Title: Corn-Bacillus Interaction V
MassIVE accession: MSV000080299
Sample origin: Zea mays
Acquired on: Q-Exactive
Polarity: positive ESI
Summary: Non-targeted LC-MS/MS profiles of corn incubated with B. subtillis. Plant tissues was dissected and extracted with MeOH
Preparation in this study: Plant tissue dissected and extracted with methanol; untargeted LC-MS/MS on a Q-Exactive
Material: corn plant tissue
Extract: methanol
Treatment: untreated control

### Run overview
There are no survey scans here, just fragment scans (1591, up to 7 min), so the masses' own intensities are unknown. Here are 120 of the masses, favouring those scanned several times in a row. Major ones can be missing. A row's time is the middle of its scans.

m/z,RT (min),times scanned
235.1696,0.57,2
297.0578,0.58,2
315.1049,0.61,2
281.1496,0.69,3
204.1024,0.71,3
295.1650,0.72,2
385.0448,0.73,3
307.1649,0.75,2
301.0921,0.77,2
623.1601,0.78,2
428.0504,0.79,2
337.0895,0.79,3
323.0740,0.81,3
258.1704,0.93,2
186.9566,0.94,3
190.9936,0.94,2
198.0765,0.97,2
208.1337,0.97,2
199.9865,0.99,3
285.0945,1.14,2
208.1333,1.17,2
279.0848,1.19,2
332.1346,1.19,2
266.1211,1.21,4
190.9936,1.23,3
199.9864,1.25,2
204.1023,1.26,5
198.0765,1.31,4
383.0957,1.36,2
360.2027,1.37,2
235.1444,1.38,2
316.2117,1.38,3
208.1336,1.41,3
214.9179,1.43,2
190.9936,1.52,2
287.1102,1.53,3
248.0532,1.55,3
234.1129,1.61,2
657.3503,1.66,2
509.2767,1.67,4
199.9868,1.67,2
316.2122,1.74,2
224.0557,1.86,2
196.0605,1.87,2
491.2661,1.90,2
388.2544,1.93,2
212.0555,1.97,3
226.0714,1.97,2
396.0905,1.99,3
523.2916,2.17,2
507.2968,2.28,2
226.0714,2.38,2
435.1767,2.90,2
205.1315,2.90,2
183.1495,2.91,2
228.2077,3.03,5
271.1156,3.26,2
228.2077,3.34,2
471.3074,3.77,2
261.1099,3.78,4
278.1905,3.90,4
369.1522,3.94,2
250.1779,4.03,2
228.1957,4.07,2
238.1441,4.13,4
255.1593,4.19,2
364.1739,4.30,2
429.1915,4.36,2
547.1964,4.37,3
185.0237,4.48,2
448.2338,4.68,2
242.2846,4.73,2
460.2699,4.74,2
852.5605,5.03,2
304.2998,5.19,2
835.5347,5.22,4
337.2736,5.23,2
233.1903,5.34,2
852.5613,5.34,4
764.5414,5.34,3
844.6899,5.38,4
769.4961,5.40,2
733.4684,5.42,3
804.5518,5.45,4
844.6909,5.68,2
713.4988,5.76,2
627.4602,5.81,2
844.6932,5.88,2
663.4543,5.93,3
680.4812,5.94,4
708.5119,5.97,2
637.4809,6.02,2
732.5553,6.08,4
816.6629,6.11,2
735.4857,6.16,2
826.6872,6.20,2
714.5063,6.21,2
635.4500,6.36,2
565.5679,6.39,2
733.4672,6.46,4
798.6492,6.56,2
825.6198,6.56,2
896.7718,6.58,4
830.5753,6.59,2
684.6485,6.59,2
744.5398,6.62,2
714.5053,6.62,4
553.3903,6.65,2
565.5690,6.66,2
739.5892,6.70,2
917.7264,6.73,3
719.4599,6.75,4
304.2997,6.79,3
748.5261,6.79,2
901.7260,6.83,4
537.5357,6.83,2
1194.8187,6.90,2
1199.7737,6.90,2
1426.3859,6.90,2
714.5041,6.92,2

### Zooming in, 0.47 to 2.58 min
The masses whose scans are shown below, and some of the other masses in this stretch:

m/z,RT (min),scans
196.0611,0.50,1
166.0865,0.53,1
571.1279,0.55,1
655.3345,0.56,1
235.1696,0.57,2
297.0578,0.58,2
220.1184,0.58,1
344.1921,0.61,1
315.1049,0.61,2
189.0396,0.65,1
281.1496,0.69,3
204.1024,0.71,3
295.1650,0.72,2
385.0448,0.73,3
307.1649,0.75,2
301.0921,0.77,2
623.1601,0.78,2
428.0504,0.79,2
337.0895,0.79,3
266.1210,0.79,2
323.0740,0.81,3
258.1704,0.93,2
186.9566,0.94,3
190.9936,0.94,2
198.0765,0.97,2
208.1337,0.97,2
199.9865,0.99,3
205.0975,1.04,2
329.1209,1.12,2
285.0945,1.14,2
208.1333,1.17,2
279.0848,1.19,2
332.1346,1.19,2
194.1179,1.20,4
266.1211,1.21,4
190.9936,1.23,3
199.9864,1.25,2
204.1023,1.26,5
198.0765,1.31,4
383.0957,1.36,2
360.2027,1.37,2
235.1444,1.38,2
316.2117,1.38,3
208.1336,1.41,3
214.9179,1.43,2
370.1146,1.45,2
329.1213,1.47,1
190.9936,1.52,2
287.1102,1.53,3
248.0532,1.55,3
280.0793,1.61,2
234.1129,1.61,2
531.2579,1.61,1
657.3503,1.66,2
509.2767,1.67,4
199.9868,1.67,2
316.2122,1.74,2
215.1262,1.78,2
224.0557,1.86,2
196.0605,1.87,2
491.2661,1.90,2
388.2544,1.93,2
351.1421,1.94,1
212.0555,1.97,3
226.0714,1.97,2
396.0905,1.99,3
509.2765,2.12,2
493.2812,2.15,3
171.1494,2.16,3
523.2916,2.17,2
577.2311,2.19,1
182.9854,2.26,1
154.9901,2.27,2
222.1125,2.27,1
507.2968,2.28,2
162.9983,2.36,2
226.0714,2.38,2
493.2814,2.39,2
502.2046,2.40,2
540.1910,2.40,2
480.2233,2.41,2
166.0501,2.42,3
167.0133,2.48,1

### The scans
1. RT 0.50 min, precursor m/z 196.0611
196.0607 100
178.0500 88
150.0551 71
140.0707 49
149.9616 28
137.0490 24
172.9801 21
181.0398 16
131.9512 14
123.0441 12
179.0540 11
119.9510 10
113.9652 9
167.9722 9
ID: Ion C9H10NO4+, likely [M+H]+ of C9H9NO4; structure open.
Annotated peaks:
  196.0607: precursor
  178.0500: C9H8NO3+ (loss of H2O)
  150.0551: C8H8NO2+ (loss of CH2O2)
  140.0707: C7H10NO2+ (loss of C2O2)
  123.0441: C7H7O2+ (loss of C2H3NO2)
Chance of each structure for C9H9NO4 [M+H]+:
  2-Hydroxy-7-methoxy-2H-1,4-benzoxazin-3(4H)-one, COc1ccc2c(c1)OC(O)C(=O)N2 (35%)
  other (65%)

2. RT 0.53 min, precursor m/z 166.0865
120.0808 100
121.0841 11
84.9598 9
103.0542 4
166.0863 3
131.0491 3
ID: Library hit: Phenylalanine; C9H11NO2; [M+H]+; NC(Cc1ccccc1)C(=O)O. Compound class: Organic acids and derivatives > Carboxylic acids and derivatives.
Annotated peaks:
  166.0863: precursor
  131.0491: C9H7O+ (loss of H2O + NH3)
  120.0808: C8H10N+ (loss of CH2O2)
  103.0542: C8H7+ (loss of CH5NO2)

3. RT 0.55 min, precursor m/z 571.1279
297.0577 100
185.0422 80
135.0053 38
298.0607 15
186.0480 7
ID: Ion formula C22H28NaO16+; adduct and structure open.
Annotated peaks:
  297.0577: C11H14NaO8+
  185.0422: C6H10NaO5+
  135.0053: C5H4NaO3+

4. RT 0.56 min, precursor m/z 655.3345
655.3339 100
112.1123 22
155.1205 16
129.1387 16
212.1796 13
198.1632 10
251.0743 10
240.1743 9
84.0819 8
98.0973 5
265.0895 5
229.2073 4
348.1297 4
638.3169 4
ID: Ion C34H47N4O9+, likely [M+H]+ of C34H46N4O9; structure open.
Annotated peaks:
  655.3339: precursor
  348.1297: C14H22NO9+
  240.1743: C17H22N+
  129.1387: C7H17N2+
  112.1123: C7H14N+
  98.0973: C6H12N+

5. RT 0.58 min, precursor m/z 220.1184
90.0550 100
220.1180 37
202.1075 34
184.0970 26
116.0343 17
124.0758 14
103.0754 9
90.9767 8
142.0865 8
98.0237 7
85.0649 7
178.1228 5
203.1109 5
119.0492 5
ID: Level 2: pantothenic acid | C9H17NO5 | [M+H]+ | CC(C)(CO)C(O)C(=O)NCCC(=O)O. Compound class: Organic oxygen compounds > Organooxygen compounds.
Annotated peaks:
  220.1180: precursor
  202.1075: C9H16NO4+ (loss of H2O)
  184.0970: C9H14NO3+ (loss of 2 H2O)
  142.0865: C7H12NO2+ (loss of C2H6O3)
  124.0758: C7H10NO+
  116.0343: C4H6NO3+ from *C(=O)NCCC(=O)O
  103.0754: C5H11O2+ from *C(O)C(C)(C)CO
  98.0237: C4H4NO2+
  90.0550: C3H8NO2+
  85.0649: C5H9O+

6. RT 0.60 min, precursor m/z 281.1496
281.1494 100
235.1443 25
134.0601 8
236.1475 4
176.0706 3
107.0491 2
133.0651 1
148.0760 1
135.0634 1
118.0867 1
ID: Ion formula probably C14H21N2O4+. Likely class: Carboxylic acids and derivatives.
Annotated peaks:
  281.1494: precursor
  235.1443: C13H19N2O2+ (loss of CH2O2)
  176.0706: C10H10NO2+
  148.0760: C9H10NO+
  134.0601: C8H8NO+
  133.0651: C9H9O+
  107.0491: C7H7O+
Chance of each structure for C14H20N2O4 [M+H]+:
  CCC(C)C(N=Cc1c(CO)cnc(C)c1O)C(=O)O (17%)
  Val-Tyr, CC(C)C(N)C(=O)NC(Cc1ccc(O)cc1)C(=O)O (3%)
  other (80%)

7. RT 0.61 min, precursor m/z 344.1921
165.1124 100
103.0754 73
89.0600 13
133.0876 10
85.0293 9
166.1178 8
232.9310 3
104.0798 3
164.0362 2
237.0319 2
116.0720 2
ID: Ion C13H30NO9+, likely [M+NH4]+ of C13H26O9; structure open. Likely class: Organooxygen compounds.
Annotated peaks:
  165.1124: C7H17O4+
  103.0754: C5H11O2+
  89.0600: C4H9O2+
  85.0293: C4H5O2+
Chance of each structure for C13H26O9 [M+NH4]+:
  COCCOCCOCCOC1OC(CO)C(O)C(O)C1O (in silico) (20%)
  other (80%)

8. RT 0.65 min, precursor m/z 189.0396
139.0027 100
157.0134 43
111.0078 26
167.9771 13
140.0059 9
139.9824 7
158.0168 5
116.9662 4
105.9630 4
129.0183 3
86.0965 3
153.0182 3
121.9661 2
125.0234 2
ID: Ion C7H9O6+, likely [M+H]+ of C7H8O6; structure open. Likely class: Carboxylic acids and derivatives.
Annotated peaks:
  157.0134: C6H5O5+ (loss of CH4O)
  111.0078: C5H3O3+ (loss of C2H6O3)
Chance of each structure for C7H8O6 [M+H]+:
  2-(methoxycarbonylmethyl)but-2-enedioic acid, COC(=O)CC(=CC(=O)O)C(=O)O (21%)
  3-(methoxycarbonyl)pent-2-enedioic acid, COC(=O)C(=CC(=O)O)CC(=O)O (10%)
  other (69%)

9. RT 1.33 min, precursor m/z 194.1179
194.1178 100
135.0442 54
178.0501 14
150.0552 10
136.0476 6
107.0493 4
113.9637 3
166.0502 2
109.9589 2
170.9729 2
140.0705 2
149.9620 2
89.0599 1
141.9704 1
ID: Ion formula C11H16NO2+; adduct and structure open.
Annotated peaks:
  194.1178: precursor
  150.0552: C8H8NO2+ (loss of C3H8)
  135.0442: C8H7O2+ (loss of C3H9N)
  107.0493: C7H7O+ (loss of C4H9NO)

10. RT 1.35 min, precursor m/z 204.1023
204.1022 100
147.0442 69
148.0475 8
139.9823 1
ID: Ion formula C12H14NO2+; adduct and structure open.
Annotated peaks:
  204.1022: precursor
  147.0442: C9H7O2+ (loss of C3H7N)

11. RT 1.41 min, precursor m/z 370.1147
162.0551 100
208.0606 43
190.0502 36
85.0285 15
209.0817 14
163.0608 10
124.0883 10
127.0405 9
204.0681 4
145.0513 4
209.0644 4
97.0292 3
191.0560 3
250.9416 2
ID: Ion C16H20NO9+, likely [M+H]+ of C16H19NO9; structure open. Likely class: Indoles and derivatives.
Annotated peaks:
  209.0817: C11H13O4+
  208.0606: C10H10NO4+
  190.0502: C10H8NO3+
  162.0551: C9H8NO2+
  85.0285: C4H5O2+
Chance of each structure for C16H19NO9 [M+H]+:
  7-hydroxy-2-oxindole-3-acetic acid beta-glucoside, O=C(O)CC1C(=O)Nc2c(OC3OC(CO)C(O)C(O)C3O)cccc21 (15%)
  other (85%)

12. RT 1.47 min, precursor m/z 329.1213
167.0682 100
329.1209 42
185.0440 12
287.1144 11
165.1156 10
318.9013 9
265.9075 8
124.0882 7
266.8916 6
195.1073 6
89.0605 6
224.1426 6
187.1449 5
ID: Ion C13H22NaO8+, likely [M+Na]+ of C13H22O8; structure open.
Annotated peaks:
  329.1209: precursor
  185.0440: C8H9O5+
  167.0682: C7H12NaO3+
  89.0605: C4H9O2+

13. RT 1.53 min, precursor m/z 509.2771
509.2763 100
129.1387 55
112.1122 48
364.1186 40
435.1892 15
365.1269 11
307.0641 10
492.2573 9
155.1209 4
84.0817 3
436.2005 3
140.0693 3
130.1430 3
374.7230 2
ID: Ion C28H37N4O5+, likely [M+H]+ of C28H36N4O5; structure open.
Annotated peaks:
  509.2763: precursor
  365.1269: C21H19NO5+•
  364.1186: C21H18NO5+
  129.1387: C7H17N2+
  112.1122: C7H14N+
  84.0817: C5H10N+

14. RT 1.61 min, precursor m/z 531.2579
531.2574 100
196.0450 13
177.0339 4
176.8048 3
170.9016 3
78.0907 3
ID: Elutes with scan 13, and together they fit one molecule, C28H36N4O5, as [M+H]+ there and [M+Na]+ here. That would make the ion C28H36N4NaO5+.

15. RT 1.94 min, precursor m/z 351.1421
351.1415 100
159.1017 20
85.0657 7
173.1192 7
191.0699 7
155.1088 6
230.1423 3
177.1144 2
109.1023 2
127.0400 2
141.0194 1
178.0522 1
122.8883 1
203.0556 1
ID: Ion C16H24NaO7+, likely [M+Na]+ of C16H24O7; structure open. This ion alone may not settle the call.
Annotated peaks:
  351.1415: precursor
  203.0556: C8H11O6+
  191.0699: C11H11O3+
  159.1017: C8H15O3+
  127.0400: C6H7O3+
  85.0657: C5H9O+

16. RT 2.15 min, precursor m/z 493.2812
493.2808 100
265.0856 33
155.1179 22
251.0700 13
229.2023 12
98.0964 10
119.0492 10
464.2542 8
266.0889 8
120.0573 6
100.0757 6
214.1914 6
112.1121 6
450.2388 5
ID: [M+H]+ of C28H36N4O4; a weak lead is O=C1C2c3cc(ccc3OC2c2ccc(O)cc2)C2CC(O)=NCCCN1CCCCNCCCN2 or something close to it. Likely class: 2-arylbenzofuran flavonoids.
Annotated peaks:
  493.2808: precursor
  464.2542: C27H34N3O4+ (loss of CH3N)
  450.2388: C26H32N3O4+ (loss of C2H5N)
  265.0856: C17H13O3+
  251.0700: C16H11O3+
  229.2023: C11H25N4O+
  214.1914: C11H24N3O+
  155.1179: C8H15N2O+
  120.0573: C8H8O+•
  119.0492: C8H7O+
  112.1121: C7H14N+
  100.0757: C5H10NO+
  98.0964: C6H12N+
Chance of each structure for C28H36N4O4 [M+H]+:
  O=C1C2c3cc(ccc3OC2c2ccc(O)cc2)C2CC(O)=NCCCN1CCCCNCCCN2 (35%)
  O=C1CC2NCCCNCCCCN(CCCN1)C(=O)C=Cc1ccc(O)c(c1)Oc1ccc2cc1 (12%)
  O=C1CC2NCCCNCCCCN(CCCN1)C(=O)C1c3c(cccc32)OC1c1ccc(O)cc1 (11%)
  O=C1CC2NCCCCNCCCN(CCCN1)C(=O)C1c3cc2ccc3OC1c1ccc(O)cc1 (6%)
  other (36%)

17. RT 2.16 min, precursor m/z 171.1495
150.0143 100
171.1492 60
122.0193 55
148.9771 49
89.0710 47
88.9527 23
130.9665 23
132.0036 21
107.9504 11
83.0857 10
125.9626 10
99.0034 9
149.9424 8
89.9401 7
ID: Ion formula probably C9H19N2O+. This ion alone may not settle the call. Much of the strong signal is not assigned to this ion.

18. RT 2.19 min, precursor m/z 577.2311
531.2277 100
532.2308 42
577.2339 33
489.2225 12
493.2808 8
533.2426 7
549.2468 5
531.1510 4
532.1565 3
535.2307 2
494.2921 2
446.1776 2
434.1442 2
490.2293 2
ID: Candidate ion formulas, none certain: C33H34N2NaO6+ 0.10. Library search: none.

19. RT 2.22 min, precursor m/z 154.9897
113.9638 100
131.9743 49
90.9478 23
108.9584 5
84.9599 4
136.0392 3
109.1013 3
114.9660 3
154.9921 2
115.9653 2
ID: Likely inorganic or metal-containing ion.

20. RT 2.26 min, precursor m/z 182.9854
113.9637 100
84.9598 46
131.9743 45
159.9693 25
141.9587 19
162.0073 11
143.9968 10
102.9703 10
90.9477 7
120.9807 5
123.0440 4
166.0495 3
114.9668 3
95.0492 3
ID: Likely inorganic or metal-containing ion.

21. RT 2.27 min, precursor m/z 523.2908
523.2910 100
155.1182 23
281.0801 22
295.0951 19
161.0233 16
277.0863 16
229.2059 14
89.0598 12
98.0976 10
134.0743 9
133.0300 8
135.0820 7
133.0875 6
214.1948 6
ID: Ion formula probably C29H39N4O5+. A better scan would help confirm this.
Annotated peaks:
  523.2910: precursor
  295.0951: C16H13N3O3+•
  281.0801: C17H13O4+
  277.0863: C18H13O3+
  161.0233: C9H5O3+
  155.1182: C8H15N2O+
Chance of each structure for C29H38N4O5 [M+H]+:
  Ephedradine B, COc1cc(C2Oc3ccc4cc3C2C(=O)N2CCCCNCCCNC4CC(O)=NCCC2)ccc1O (11%)
  other (89%)

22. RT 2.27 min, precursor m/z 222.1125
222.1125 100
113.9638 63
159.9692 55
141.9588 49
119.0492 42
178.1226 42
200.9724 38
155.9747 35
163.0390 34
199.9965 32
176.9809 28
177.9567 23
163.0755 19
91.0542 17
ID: Ion formula C12H16NO3+; adduct and structure open. A better scan would help confirm this. Much of the strong signal is not assigned to this ion.

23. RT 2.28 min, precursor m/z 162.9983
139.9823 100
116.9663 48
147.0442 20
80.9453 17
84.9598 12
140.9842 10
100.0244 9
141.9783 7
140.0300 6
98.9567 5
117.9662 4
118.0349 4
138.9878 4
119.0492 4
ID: Likely inorganic or metal-containing ion.

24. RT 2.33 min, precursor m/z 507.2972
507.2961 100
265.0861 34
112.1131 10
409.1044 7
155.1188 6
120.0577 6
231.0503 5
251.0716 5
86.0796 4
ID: Ion formula probably C29H39N4O4+. This ion alone may not settle the call.
Annotated peaks:
  507.2961: precursor
  265.0861: C17H13O3+
  251.0716: C16H11O3+
  231.0503: C10H7N4O3+
  155.1188: C8H15N2O+
  120.0577: C8H8O+•
  112.1131: C7H14N+

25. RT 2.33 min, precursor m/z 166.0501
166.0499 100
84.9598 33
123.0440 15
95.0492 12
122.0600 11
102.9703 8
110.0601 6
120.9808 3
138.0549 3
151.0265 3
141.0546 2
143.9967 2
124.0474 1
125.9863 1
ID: Ion formula C8H8NO3+; adduct and structure open. May be an in-source fragment.
Annotated peaks:
  166.0499: precursor
  138.0549: C7H8NO2+ (loss of CO)
  123.0440: C7H7O2+ (loss of HNCO)
  122.0600: C7H8NO+ (loss of CO2)
  110.0601: C6H8NO+ (loss of C2O2)
  95.0492: C6H7O+ (loss of C2HNO2)

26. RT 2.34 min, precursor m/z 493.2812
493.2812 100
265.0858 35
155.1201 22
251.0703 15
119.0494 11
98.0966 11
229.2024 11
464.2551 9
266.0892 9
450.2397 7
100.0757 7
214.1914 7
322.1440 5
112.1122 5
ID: [M+H]+ of C28H36N4O4; a weak lead is O=C1C2c3cc(ccc3OC2c2ccc(O)cc2)C2CC(O)=NCCCN1CCCCNCCCN2 or something close to it.
Annotated peaks:
  493.2812: precursor
  464.2551: C27H34N3O4+ (loss of CH3N)
  450.2397: C26H32N3O4+ (loss of C2H5N)
  322.1440: C20H20NO3+
  265.0858: C17H13O3+
  251.0703: C16H11O3+
  229.2024: C11H25N4O+
  214.1914: C11H24N3O+
  119.0494: C8H7O+
  112.1122: C7H14N+
  100.0757: C5H10NO+
  98.0966: C6H12N+
Chance of each structure for C28H36N4O4 [M+H]+:
  O=C1C2c3cc(ccc3OC2c2ccc(O)cc2)C2CC(O)=NCCCN1CCCCNCCCN2 (35%)
  O=C1CC2NCCCNCCCCN(CCCN1)C(=O)C=Cc1ccc(O)c(c1)Oc1ccc2cc1 (12%)
  O=C1CC2NCCCNCCCCN(CCCN1)C(=O)C1c3c(cccc32)OC1c1ccc(O)cc1 (11%)
  O=C1CC2NCCCCNCCCN(CCCN1)C(=O)C1c3cc2ccc3OC1c1ccc(O)cc1 (6%)
  other (36%)

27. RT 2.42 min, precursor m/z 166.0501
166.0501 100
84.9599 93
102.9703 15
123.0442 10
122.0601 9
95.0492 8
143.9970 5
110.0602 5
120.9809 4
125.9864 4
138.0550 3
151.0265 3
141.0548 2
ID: Ion formula C8H8NO3+; adduct and structure open. May be an in-source fragment.

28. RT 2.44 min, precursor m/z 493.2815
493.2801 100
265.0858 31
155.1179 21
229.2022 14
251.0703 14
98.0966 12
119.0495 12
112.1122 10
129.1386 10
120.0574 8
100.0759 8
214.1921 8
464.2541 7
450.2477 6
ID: Ion C28H37N4O4+, likely [M+H]+ of C28H36N4O4; structure open.
Annotated peaks:
  493.2801: precursor
  464.2541: C27H34N3O4+ (loss of CH3N)
  265.0858: C17H13O3+
  251.0703: C16H11O3+
  229.2022: C11H25N4O+
  214.1921: C11H24N3O+
  155.1179: C8H15N2O+
  129.1386: C7H17N2+
  120.0574: C8H8O+•
  119.0495: C8H7O+
  112.1122: C7H14N+
  100.0759: C5H10NO+
  98.0966: C6H12N+
Chance of each structure for C28H36N4O4 [M+H]+:
  O=C1C2c3cc(ccc3OC2c2ccc(O)cc2)C2CC(O)=NCCCN1CCCCNCCCN2 (27%)
  O=C1CC2NCCCNCCCCN(CCCN1)C(=O)C=Cc1ccc(O)c(c1)Oc1ccc2cc1 (15%)
  O=C1CC2NCCCNCCCCN(CCCN1)C(=O)C1c3c(cccc32)OC1c1ccc(O)cc1 (14%)
  other (44%)

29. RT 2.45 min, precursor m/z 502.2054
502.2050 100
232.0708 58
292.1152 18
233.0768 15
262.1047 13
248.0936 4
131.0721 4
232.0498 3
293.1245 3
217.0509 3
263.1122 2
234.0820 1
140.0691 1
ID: Ion C24H33NNaO9+, likely [M+Na]+ of C24H33NO9; structure open.
Annotated peaks:
  502.2050: precursor
  293.1245: C12H21O8+
  292.1152: C13H19NNaO5+
  263.1122: C11H19O7+
  262.1047: C12H17NNaO4+
  232.0708: C11H13NaO4+•
Chance of each structure for C24H33NO9 [M+Na]+:
  COc1cc(C(NCCO)C(CO)Oc2c(OC)cc(C=CCO)cc2OC)cc(OC)c1O (in silico) (20%)
  other (80%)

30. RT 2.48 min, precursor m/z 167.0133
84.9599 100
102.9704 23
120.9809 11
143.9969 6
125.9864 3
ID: Likely inorganic or metal-containing ion.

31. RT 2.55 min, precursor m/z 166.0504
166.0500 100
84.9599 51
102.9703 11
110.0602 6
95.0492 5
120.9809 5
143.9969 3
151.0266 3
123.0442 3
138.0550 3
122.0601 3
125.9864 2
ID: Probably not a sample metabolite as such: calcium adduct ion, CaC2H12N3O3+.

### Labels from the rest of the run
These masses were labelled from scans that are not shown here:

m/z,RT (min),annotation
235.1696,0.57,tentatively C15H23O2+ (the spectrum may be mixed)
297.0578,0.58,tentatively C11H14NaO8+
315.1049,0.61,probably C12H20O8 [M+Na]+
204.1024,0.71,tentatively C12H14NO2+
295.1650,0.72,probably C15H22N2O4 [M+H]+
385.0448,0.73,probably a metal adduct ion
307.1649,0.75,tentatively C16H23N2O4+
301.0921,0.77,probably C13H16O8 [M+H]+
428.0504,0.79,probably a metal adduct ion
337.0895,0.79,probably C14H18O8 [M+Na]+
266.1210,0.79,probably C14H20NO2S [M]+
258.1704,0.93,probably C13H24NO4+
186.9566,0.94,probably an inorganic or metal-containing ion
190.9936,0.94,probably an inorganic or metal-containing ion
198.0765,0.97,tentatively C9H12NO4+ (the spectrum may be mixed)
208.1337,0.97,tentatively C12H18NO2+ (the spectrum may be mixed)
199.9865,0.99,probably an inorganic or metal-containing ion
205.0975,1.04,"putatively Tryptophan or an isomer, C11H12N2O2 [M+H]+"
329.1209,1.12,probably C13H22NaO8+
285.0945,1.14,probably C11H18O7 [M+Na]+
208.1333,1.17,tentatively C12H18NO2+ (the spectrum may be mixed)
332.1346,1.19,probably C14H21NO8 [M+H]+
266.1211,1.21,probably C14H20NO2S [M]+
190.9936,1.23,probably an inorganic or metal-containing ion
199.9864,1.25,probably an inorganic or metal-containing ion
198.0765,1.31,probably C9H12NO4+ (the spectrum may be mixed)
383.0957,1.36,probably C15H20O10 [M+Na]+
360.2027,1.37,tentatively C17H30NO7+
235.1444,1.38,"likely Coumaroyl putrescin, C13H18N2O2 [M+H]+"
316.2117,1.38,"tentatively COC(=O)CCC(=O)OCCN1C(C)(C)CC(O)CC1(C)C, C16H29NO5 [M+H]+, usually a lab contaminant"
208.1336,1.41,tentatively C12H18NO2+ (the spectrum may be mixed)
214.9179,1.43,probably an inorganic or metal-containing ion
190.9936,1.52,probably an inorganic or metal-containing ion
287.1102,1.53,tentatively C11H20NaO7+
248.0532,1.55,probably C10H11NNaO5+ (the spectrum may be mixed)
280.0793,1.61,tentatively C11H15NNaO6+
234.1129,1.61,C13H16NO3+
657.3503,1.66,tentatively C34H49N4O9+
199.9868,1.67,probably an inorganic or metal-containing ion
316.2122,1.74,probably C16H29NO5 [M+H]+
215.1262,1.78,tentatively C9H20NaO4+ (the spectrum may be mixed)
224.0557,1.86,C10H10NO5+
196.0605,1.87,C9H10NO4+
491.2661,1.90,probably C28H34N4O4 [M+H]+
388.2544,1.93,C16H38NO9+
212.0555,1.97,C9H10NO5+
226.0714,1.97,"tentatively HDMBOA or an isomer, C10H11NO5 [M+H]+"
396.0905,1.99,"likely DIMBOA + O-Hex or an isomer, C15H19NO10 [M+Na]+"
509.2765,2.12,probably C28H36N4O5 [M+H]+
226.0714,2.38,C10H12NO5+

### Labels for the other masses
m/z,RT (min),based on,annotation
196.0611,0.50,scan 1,probably C9H9NO4 [M+H]+
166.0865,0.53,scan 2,"putatively Phenylalanine, C9H11NO2 [M+H]+"
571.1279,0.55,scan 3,C22H28NaO16+
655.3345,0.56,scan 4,probably C34H46N4O9 [M+H]+
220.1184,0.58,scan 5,"putatively pantothenic acid, C9H17NO5 [M+H]+"
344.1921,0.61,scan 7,probably C13H26O9 [M+NH4]+
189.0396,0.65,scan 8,probably C7H8O6 [M+H]+
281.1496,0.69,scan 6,tentatively C14H21N2O4+
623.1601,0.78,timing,probably [2M+Na]+ of the molecule that gives 301.0921 (C13H16O8)
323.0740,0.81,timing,probably [M+Na]+ of the molecule that gives 301.0921 (C13H16O8)
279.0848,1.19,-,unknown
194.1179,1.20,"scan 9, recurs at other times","C11H16NO2+ (perhaps background, or a peak's tail)"
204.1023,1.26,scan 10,C12H14NO2+
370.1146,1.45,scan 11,probably C16H19NO9 [M+H]+
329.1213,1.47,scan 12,probably C13H22O8 [M+Na]+
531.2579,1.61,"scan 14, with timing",probably [M+Na]+ of the molecule that gives 509.2767 (C28H36N4O5)
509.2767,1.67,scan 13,probably C28H36N4O5 [M+H]+
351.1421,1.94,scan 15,probably C16H24O7 [M+Na]+
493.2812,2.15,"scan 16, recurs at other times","tentatively O=C1C2c3cc(ccc3OC2c2ccc(O)cc2)C2CC(O)=NCCCN1CCCCNCCCN2 or an isomer, C28H36N4O4 [M+H]+ (perhaps background, or a peak's tail)"
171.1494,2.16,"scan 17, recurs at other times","tentatively C9H19N2O+ (the spectrum may be mixed) (perhaps background, or a peak's tail)"
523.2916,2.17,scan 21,tentatively C29H39N4O5+
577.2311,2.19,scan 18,unknown
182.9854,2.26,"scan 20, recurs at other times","probably an inorganic or metal-containing ion (perhaps background, or a peak's tail)"
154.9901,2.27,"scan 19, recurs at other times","probably an inorganic or metal-containing ion (perhaps background, or a peak's tail)"
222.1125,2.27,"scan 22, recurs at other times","probably C12H16NO3+ (the spectrum may be mixed) (perhaps background, or a peak's tail)"
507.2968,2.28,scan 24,tentatively C29H39N4O4+
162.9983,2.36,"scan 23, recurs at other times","probably an inorganic or metal-containing ion (perhaps background, or a peak's tail)"
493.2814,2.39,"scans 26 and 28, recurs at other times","tentatively O=C1C2c3cc(ccc3OC2c2ccc(O)cc2)C2CC(O)=NCCCN1CCCCNCCCN2 or an isomer, C28H36N4O4 [M+H]+ (perhaps background, or a peak's tail)"
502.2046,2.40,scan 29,probably C24H33NO9 [M+Na]+
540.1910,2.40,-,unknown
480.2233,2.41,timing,probably [M+H]+ of the molecule that gives 502.2046 (C24H33NO9)
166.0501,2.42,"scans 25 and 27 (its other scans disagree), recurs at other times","probably C8H8NO3+ (perhaps background, or a peak's tail)"
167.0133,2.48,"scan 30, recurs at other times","probably an inorganic or metal-containing ion (perhaps background, or a peak's tail)"

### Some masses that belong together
- At 0.77 min, 3 masses probably come from one molecule, C13H16O8: 301.0921 [M+H]+, 323.0740 [M+Na]+ and 623.1601 [2M+Na]+.
- At 1.67 min, 2 masses probably come from one molecule, C28H36N4O5: 509.2767 [M+H]+ and 531.2579 [M+Na]+.
- At 2.40 min, 2 masses probably come from one molecule, C24H33NO9: 502.2046 [M+Na]+ and 480.2233 [M+H]+.